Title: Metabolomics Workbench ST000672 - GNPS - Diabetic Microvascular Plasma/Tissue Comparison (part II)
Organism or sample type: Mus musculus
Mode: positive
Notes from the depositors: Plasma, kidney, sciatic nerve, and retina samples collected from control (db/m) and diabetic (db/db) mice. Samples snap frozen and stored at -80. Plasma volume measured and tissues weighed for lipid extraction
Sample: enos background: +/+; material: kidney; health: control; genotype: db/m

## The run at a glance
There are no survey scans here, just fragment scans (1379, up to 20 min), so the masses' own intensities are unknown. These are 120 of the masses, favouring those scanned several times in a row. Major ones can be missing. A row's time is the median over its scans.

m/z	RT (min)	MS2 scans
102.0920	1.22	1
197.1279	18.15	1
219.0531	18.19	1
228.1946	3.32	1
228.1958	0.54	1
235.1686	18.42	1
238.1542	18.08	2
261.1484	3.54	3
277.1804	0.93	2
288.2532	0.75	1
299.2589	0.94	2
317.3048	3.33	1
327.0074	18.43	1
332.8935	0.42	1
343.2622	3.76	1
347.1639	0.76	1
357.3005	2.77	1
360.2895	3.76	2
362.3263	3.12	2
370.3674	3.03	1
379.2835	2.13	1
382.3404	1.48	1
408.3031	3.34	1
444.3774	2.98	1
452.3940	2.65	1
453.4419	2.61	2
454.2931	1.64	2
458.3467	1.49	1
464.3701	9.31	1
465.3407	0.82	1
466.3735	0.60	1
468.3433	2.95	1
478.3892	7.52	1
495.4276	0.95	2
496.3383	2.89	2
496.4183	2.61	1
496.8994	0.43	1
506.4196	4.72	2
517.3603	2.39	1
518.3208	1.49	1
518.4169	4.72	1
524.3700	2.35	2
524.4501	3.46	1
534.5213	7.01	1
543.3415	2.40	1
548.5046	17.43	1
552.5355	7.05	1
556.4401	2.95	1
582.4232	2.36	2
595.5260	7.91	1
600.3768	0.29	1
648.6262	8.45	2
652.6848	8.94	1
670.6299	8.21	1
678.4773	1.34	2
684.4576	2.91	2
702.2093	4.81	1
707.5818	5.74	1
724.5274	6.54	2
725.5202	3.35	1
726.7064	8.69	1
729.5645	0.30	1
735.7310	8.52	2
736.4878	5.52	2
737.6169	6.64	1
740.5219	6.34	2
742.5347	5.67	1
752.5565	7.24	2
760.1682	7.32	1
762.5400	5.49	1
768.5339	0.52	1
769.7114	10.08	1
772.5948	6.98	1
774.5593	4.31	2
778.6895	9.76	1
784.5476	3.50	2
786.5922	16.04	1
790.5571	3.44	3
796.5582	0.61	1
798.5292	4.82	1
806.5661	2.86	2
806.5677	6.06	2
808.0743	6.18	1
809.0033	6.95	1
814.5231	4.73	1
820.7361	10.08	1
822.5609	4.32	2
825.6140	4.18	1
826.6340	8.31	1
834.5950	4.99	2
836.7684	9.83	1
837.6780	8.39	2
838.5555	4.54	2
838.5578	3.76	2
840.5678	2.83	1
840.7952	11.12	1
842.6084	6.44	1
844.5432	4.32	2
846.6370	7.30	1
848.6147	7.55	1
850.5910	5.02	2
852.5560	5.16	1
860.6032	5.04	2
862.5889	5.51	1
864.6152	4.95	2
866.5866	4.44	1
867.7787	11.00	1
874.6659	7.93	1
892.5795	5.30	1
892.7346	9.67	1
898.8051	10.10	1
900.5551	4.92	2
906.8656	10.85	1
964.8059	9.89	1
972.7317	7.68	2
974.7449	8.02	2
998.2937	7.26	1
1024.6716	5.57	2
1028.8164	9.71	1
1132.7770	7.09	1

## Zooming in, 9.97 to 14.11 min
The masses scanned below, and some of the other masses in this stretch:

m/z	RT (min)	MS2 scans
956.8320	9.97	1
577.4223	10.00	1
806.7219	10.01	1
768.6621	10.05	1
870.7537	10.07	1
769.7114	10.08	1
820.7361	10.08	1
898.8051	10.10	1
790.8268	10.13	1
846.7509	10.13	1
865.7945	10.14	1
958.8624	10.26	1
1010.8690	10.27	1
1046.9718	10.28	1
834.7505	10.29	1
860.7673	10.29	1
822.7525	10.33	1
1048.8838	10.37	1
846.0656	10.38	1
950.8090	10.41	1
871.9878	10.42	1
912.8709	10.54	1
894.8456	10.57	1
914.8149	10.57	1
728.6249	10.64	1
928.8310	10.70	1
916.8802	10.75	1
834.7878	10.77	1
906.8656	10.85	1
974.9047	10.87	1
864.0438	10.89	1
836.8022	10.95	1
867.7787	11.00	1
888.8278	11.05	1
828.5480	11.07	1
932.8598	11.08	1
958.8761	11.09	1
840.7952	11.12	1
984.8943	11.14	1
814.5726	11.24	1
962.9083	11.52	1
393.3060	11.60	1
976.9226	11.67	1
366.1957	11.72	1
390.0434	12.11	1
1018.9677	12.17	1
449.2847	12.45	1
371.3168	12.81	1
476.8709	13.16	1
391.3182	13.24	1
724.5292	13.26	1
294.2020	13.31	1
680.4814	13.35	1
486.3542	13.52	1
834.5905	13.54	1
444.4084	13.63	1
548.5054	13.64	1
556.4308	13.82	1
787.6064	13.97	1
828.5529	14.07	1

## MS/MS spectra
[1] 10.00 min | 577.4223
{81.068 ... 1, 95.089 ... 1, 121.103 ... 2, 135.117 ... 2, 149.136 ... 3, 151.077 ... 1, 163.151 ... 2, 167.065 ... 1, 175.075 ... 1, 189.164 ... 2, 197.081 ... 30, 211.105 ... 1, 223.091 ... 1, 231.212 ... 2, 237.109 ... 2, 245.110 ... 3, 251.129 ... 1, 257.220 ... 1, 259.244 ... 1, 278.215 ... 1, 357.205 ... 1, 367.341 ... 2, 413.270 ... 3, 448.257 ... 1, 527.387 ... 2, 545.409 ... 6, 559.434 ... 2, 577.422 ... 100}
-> By mass alone: 135.117 C10H15+, 121.103 C9H13+.

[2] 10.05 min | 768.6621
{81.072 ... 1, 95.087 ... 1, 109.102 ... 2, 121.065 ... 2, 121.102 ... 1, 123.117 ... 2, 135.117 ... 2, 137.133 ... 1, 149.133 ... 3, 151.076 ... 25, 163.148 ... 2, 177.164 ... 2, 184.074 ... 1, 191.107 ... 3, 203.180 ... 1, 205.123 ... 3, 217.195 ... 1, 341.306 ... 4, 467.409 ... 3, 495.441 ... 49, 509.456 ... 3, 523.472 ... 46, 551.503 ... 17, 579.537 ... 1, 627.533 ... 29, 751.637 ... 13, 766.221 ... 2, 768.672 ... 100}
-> Best ion formula, uncertain: C53H86NO2+. Likely class: Prenol lipids.
Peaks: m/z 121.065 C8H9O+; m/z 149.133 C11H17+; m/z 151.076 C9H11O2+; m/z 191.107 C12H15O2+; m/z 205.123 C13H17O2+; m/z 495.441 C34H57NO+•; m/z 523.472 C36H61NO+•; m/z 551.503 C38H65NO+•; m/z 751.637 C53H83O2+; m/z 768.672 C53H86NO2+ (precursor)

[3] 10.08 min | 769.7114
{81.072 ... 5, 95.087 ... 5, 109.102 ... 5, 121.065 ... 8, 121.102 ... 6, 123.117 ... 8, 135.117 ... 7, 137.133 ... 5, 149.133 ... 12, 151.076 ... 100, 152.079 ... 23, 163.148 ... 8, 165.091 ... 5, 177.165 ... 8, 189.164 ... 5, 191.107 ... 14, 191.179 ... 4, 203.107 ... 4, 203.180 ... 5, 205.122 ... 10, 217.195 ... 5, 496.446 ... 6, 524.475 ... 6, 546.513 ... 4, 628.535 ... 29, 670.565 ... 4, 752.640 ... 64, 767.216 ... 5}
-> By mass alone: 163.148 C12H19+, 149.133 C11H17+, 137.133 C10H17+, 135.117 C10H15+, 123.117 C9H15+, 121.102 C9H13+, 109.102 C8H13+.

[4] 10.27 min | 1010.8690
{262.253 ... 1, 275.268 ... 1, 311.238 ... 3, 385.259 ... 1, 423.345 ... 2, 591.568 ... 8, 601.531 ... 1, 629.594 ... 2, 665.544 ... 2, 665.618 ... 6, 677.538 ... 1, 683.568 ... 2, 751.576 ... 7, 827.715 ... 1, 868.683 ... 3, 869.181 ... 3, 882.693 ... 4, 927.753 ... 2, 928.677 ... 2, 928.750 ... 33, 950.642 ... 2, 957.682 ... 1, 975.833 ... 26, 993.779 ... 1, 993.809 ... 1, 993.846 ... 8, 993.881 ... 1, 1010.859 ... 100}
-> Precursor loses NH3 to 993.846, H2O + NH3 to 975.833.

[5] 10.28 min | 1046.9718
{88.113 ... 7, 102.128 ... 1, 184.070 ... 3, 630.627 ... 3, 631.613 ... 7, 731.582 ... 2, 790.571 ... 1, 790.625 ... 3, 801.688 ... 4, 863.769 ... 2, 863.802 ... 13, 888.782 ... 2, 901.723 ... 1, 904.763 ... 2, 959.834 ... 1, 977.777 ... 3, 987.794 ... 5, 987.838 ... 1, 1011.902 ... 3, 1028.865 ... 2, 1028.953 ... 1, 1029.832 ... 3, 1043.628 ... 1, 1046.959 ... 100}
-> By mass alone: 102.128 C6H16N+, 88.113 C5H14N+.

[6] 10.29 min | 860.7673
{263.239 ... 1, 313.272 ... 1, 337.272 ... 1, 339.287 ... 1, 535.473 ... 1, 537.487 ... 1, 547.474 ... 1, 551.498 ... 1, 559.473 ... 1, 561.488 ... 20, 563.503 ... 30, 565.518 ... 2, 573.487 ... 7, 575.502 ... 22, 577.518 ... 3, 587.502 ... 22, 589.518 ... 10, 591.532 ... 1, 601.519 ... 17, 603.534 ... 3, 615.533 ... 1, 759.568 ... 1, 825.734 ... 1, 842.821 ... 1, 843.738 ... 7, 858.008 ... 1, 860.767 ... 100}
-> The ion is C54H102NO6+. Likely class: Glycerolipids.
Peaks: m/z 561.488 C36H65O4+; m/z 563.503 C36H67O4+; m/z 565.518 C36H69O4+; m/z 573.487 C37H65O4+; m/z 575.502 C37H67O4+; m/z 577.518 C37H69O4+; m/z 587.502 C38H67O4+; m/z 589.518 C38H69O4+; m/z 601.519 C39H69O4+; m/z 603.534 C39H71O4+; m/z 615.533 C40H71O4+; m/z 825.734 C54H97O5+; m/z 860.767 C54H102NO6+ (precursor)

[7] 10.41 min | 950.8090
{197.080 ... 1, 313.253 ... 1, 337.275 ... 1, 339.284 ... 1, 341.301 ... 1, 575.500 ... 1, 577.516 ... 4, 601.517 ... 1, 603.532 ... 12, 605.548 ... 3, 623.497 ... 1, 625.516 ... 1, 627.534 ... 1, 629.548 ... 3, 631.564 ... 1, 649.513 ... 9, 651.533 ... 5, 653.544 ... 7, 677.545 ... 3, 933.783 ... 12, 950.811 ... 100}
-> The ion is C61H108NO6+.

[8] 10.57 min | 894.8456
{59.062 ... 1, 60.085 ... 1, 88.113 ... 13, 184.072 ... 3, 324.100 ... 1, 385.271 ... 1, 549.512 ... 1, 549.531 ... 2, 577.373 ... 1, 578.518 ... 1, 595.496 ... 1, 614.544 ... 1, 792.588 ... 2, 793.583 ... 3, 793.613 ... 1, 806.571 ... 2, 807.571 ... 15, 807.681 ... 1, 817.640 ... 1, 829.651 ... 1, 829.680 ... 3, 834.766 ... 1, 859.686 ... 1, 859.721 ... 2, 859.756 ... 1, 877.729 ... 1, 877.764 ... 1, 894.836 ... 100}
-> The ion is C56H112NO6+. A better scan would help confirm this.

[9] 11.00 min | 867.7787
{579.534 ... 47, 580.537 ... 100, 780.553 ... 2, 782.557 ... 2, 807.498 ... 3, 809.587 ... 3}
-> The ion is C55H104NaO5+. This ion alone may not settle the call.

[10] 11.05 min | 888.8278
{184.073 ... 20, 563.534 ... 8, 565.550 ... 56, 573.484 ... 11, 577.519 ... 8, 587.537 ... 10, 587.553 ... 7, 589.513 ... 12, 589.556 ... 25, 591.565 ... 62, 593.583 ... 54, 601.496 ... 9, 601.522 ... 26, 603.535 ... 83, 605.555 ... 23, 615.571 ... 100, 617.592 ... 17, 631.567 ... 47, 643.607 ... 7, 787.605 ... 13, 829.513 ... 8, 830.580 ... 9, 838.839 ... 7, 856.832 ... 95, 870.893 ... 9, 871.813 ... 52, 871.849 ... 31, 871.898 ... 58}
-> Best ion formula, uncertain: C57H110NO5+.
Peaks: m/z 577.519 C37H69O4+; m/z 587.537 C39H71O3+; m/z 589.556 C39H73O3+; m/z 593.583 C39H77O3+; m/z 603.535 C39H71O4+; m/z 605.555 C39H73O4+; m/z 615.571 C41H75O3+; m/z 617.592 C41H77O3+; m/z 631.567 C41H75O4+; m/z 643.607 C43H79O3+; m/z 871.813 C57H107O5+

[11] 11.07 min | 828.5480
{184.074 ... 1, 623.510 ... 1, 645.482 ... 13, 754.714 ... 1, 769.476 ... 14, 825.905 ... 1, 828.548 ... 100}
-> Ion C46H80NNaO8P+, likely [M+Na]+ of C46H80NO8P; structure open. Likely class: Glycerophospholipids.
Peaks: m/z 769.476 C43H71NaO8P+; m/z 828.548 C46H80NNaO8P+ (precursor)

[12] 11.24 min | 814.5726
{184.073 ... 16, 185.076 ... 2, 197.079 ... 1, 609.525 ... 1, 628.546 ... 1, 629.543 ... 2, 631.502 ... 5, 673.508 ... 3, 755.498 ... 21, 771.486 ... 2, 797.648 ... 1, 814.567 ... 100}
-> Ion C46H82NNaO7P+, likely [M+Na]+ of C46H82NO7P; structure open. Likely class: Glycerophospholipids.
Peaks: m/z 755.498 C43H73NaO7P+; m/z 814.567 C46H82NNaO7P+ (precursor)

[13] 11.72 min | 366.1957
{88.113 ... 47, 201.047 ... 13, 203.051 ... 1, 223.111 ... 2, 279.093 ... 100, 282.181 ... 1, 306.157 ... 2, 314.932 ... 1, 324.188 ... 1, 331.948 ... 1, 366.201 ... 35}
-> Candidate ion formulas, none certain: C25H24N3+, score 0.69. Assuming C25H24N3+: peaks explained: 279.093 C20H11N2+, 88.113 C5H14N+.

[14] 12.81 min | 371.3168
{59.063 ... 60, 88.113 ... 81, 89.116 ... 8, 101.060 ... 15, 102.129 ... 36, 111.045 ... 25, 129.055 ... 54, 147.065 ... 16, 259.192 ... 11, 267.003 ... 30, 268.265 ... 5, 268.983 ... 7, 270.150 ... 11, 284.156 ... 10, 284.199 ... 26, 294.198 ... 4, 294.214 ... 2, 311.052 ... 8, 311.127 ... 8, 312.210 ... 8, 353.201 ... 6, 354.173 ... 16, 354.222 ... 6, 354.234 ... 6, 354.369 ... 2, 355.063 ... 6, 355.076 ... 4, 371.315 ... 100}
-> Best ion formula, uncertain: C22H43O4+.

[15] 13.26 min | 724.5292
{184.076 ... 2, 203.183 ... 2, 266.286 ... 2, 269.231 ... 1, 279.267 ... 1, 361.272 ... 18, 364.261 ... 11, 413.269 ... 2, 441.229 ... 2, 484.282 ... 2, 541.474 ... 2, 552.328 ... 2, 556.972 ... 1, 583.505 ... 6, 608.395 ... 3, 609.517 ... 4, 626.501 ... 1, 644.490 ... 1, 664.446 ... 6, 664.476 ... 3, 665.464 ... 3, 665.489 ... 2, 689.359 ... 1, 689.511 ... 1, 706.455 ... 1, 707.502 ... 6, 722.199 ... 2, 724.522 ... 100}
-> Precursor loses NH3 to 707.502. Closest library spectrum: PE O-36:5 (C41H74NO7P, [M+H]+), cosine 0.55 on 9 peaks; too weak to name it.

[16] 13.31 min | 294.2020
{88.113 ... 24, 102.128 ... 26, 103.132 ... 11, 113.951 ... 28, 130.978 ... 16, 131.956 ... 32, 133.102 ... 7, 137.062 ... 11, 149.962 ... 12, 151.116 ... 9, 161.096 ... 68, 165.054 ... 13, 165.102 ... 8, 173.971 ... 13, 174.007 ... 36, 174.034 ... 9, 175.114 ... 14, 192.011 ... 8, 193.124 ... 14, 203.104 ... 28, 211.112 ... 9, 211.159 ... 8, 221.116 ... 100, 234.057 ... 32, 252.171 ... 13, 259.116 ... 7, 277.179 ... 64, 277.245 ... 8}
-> By mass alone: 133.102 C10H13+, 102.128 C6H16N+, 88.113 C5H14N+. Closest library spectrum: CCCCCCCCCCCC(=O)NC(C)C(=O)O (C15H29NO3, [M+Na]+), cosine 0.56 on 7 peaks; too weak to name it.

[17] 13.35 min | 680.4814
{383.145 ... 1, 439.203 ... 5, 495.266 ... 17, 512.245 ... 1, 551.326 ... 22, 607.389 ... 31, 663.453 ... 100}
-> [M+NH4]+ of C42H63O4P; probably Tris(2,4-di-tert-butylphenyl)phosphate, CC(C)(C)c1ccc(OP(=O)(Oc2ccc(C(C)(C)C)cc2C(C)(C)C)Oc2ccc(C(C)(C)C)cc2C(C)(C)C)c(C(C)(C)C)c1 or a near isomer. Likely class: Organic phosphoric acids and derivatives.
Peaks: m/z 439.203 C26H32O4P+; m/z 495.266 C30H40O4P+; m/z 551.326 C34H48O4P+; m/z 607.389 C38H56O4P+; m/z 663.453 C42H64O4P+
Possible structures for C42H63O4P [M+NH4]+ (probability): Tris(2,4-di-tert-butylphenyl)phosphate, CC(C)(C)c1ccc(OP(=O)(Oc2ccc(C(C)(C)C)cc2C(C)(C)C)Oc2ccc(C(C)(C)C)cc2C(C)(C)C)c(C(C)(C)C)c1 0.36; tris(3,5-ditert-butylphenyl) phosphate, CC(C)(C)c1cc(OP(=O)(Oc2cc(C(C)(C)C)cc(C(C)(C)C)c2)Oc2cc(C(C)(C)C)cc(C(C)(C)C)c2)cc(C(C)(C)C)c1 0.04; none of these 0.60

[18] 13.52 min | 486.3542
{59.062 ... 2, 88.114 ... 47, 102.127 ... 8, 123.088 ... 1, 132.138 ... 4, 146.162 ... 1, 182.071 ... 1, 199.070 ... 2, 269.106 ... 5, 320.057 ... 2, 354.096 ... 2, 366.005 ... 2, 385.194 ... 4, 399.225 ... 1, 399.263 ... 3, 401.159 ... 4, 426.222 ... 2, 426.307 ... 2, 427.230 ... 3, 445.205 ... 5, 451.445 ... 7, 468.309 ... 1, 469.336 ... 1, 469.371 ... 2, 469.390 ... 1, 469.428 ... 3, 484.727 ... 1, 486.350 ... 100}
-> By mass alone: 132.138 C7H18NO+, 102.127 C6H16N+.

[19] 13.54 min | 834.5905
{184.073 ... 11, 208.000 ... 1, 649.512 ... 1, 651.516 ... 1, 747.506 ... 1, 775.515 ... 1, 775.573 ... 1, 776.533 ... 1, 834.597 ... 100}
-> Ion C48H85NO8P+, likely [M+H]+ of C48H84NO8P; structure open. Likely class: Glycerophospholipids.
Peaks: m/z 208.000 C5H7NO6P+; m/z 649.512 C42H67NO4+•; m/z 834.597 C48H85NO8P+ (precursor)

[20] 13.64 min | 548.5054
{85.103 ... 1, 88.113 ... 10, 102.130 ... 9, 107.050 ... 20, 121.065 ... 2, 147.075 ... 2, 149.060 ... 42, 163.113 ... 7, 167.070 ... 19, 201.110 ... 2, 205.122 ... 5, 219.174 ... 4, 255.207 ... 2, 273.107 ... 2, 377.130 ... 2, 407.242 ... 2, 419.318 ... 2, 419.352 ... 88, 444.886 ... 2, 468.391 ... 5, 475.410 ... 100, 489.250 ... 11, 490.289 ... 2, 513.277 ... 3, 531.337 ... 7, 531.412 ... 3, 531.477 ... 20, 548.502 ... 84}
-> The ion is C35H66NO3+. Likely class: Fatty Acyls.
Peaks: m/z 107.050 C7H7O+; m/z 149.060 C9H9O2+; m/z 163.113 C11H15O+; m/z 167.070 C9H11O3+; m/z 205.122 C13H17O2+; m/z 219.174 C15H23O+; m/z 419.352 C27H47O3+; m/z 531.477 C35H63O3+; m/z 548.502 C35H66NO3+ (precursor)

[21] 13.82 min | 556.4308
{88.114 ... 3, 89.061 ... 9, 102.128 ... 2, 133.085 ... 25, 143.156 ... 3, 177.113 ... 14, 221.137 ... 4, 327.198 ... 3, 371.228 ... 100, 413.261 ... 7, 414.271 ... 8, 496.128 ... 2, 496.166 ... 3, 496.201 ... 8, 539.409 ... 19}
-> Precursor loses NH3 to 539.409. By mass alone: 89.061 C4H9O2+.

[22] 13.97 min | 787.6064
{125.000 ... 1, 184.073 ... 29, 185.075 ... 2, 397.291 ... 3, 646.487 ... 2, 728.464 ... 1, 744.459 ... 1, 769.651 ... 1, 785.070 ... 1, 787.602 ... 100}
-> Best ion formula, uncertain: C44H85NO8P+. What was isolated is the M+1 isotope of that ion.

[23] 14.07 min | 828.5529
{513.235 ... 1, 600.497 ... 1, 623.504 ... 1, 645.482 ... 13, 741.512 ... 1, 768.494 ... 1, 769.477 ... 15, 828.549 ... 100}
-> Ion C46H80NNaO8P+, likely [M+Na]+ of C46H80NO8P; structure open. Likely class: Glycerophospholipids.
Peaks: m/z 769.477 C43H71NaO8P+; m/z 828.549 C46H80NNaO8P+ (precursor)

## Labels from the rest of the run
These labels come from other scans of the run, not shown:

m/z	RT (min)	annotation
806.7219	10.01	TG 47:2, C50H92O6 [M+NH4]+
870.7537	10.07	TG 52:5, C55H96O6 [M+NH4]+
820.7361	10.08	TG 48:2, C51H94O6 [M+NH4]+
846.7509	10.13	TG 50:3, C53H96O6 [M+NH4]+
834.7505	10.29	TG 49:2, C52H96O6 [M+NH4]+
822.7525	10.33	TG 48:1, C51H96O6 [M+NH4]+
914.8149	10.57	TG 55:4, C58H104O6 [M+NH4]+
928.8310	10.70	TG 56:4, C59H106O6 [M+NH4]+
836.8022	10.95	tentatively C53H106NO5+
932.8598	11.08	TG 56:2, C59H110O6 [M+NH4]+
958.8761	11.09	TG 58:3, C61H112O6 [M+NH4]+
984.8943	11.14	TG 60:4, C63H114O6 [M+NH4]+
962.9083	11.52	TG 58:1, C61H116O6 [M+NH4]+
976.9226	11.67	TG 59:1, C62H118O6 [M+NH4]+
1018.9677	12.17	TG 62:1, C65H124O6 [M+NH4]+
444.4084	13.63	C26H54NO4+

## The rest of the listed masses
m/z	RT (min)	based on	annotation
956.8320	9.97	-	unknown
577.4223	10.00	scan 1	unknown
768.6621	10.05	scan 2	tentatively C53H86NO2+
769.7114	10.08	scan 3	unknown
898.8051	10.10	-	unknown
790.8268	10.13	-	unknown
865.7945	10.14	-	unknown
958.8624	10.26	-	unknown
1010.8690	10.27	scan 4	unknown
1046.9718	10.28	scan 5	unknown
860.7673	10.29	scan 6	C54H102NO6+
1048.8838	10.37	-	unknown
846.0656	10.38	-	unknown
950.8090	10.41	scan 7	probably C61H108NO6+
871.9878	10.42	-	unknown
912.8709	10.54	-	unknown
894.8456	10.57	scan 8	probably C56H112NO6+
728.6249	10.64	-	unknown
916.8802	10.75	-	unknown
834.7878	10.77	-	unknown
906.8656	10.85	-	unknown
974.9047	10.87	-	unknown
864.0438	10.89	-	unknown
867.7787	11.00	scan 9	probably C55H104NaO5+
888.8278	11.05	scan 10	tentatively C57H110NO5+
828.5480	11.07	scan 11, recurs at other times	probably C46H80NO8P [M+Na]+ (perhaps background, or a peak's tail)
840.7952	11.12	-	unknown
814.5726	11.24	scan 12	probably C46H82NO7P [M+Na]+
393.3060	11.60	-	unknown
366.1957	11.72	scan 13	unknown
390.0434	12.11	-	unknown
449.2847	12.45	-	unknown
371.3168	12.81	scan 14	tentatively C22H43O4+
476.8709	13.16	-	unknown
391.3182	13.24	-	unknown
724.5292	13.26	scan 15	unknown
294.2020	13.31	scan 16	unknown
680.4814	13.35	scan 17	likely Tris(2,4-di-tert-butylphenyl)phosphate or an isomer, C42H63O4P [M+NH4]+, usually a lab contaminant
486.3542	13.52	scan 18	unknown
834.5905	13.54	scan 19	probably C48H84NO8P [M+H]+
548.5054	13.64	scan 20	C35H66NO3+
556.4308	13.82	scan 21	unknown
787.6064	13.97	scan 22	perhaps an isotope peak of C44H85NO8P+
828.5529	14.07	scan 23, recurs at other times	probably C46H80NO8P [M+Na]+ (perhaps background, or a peak's tail)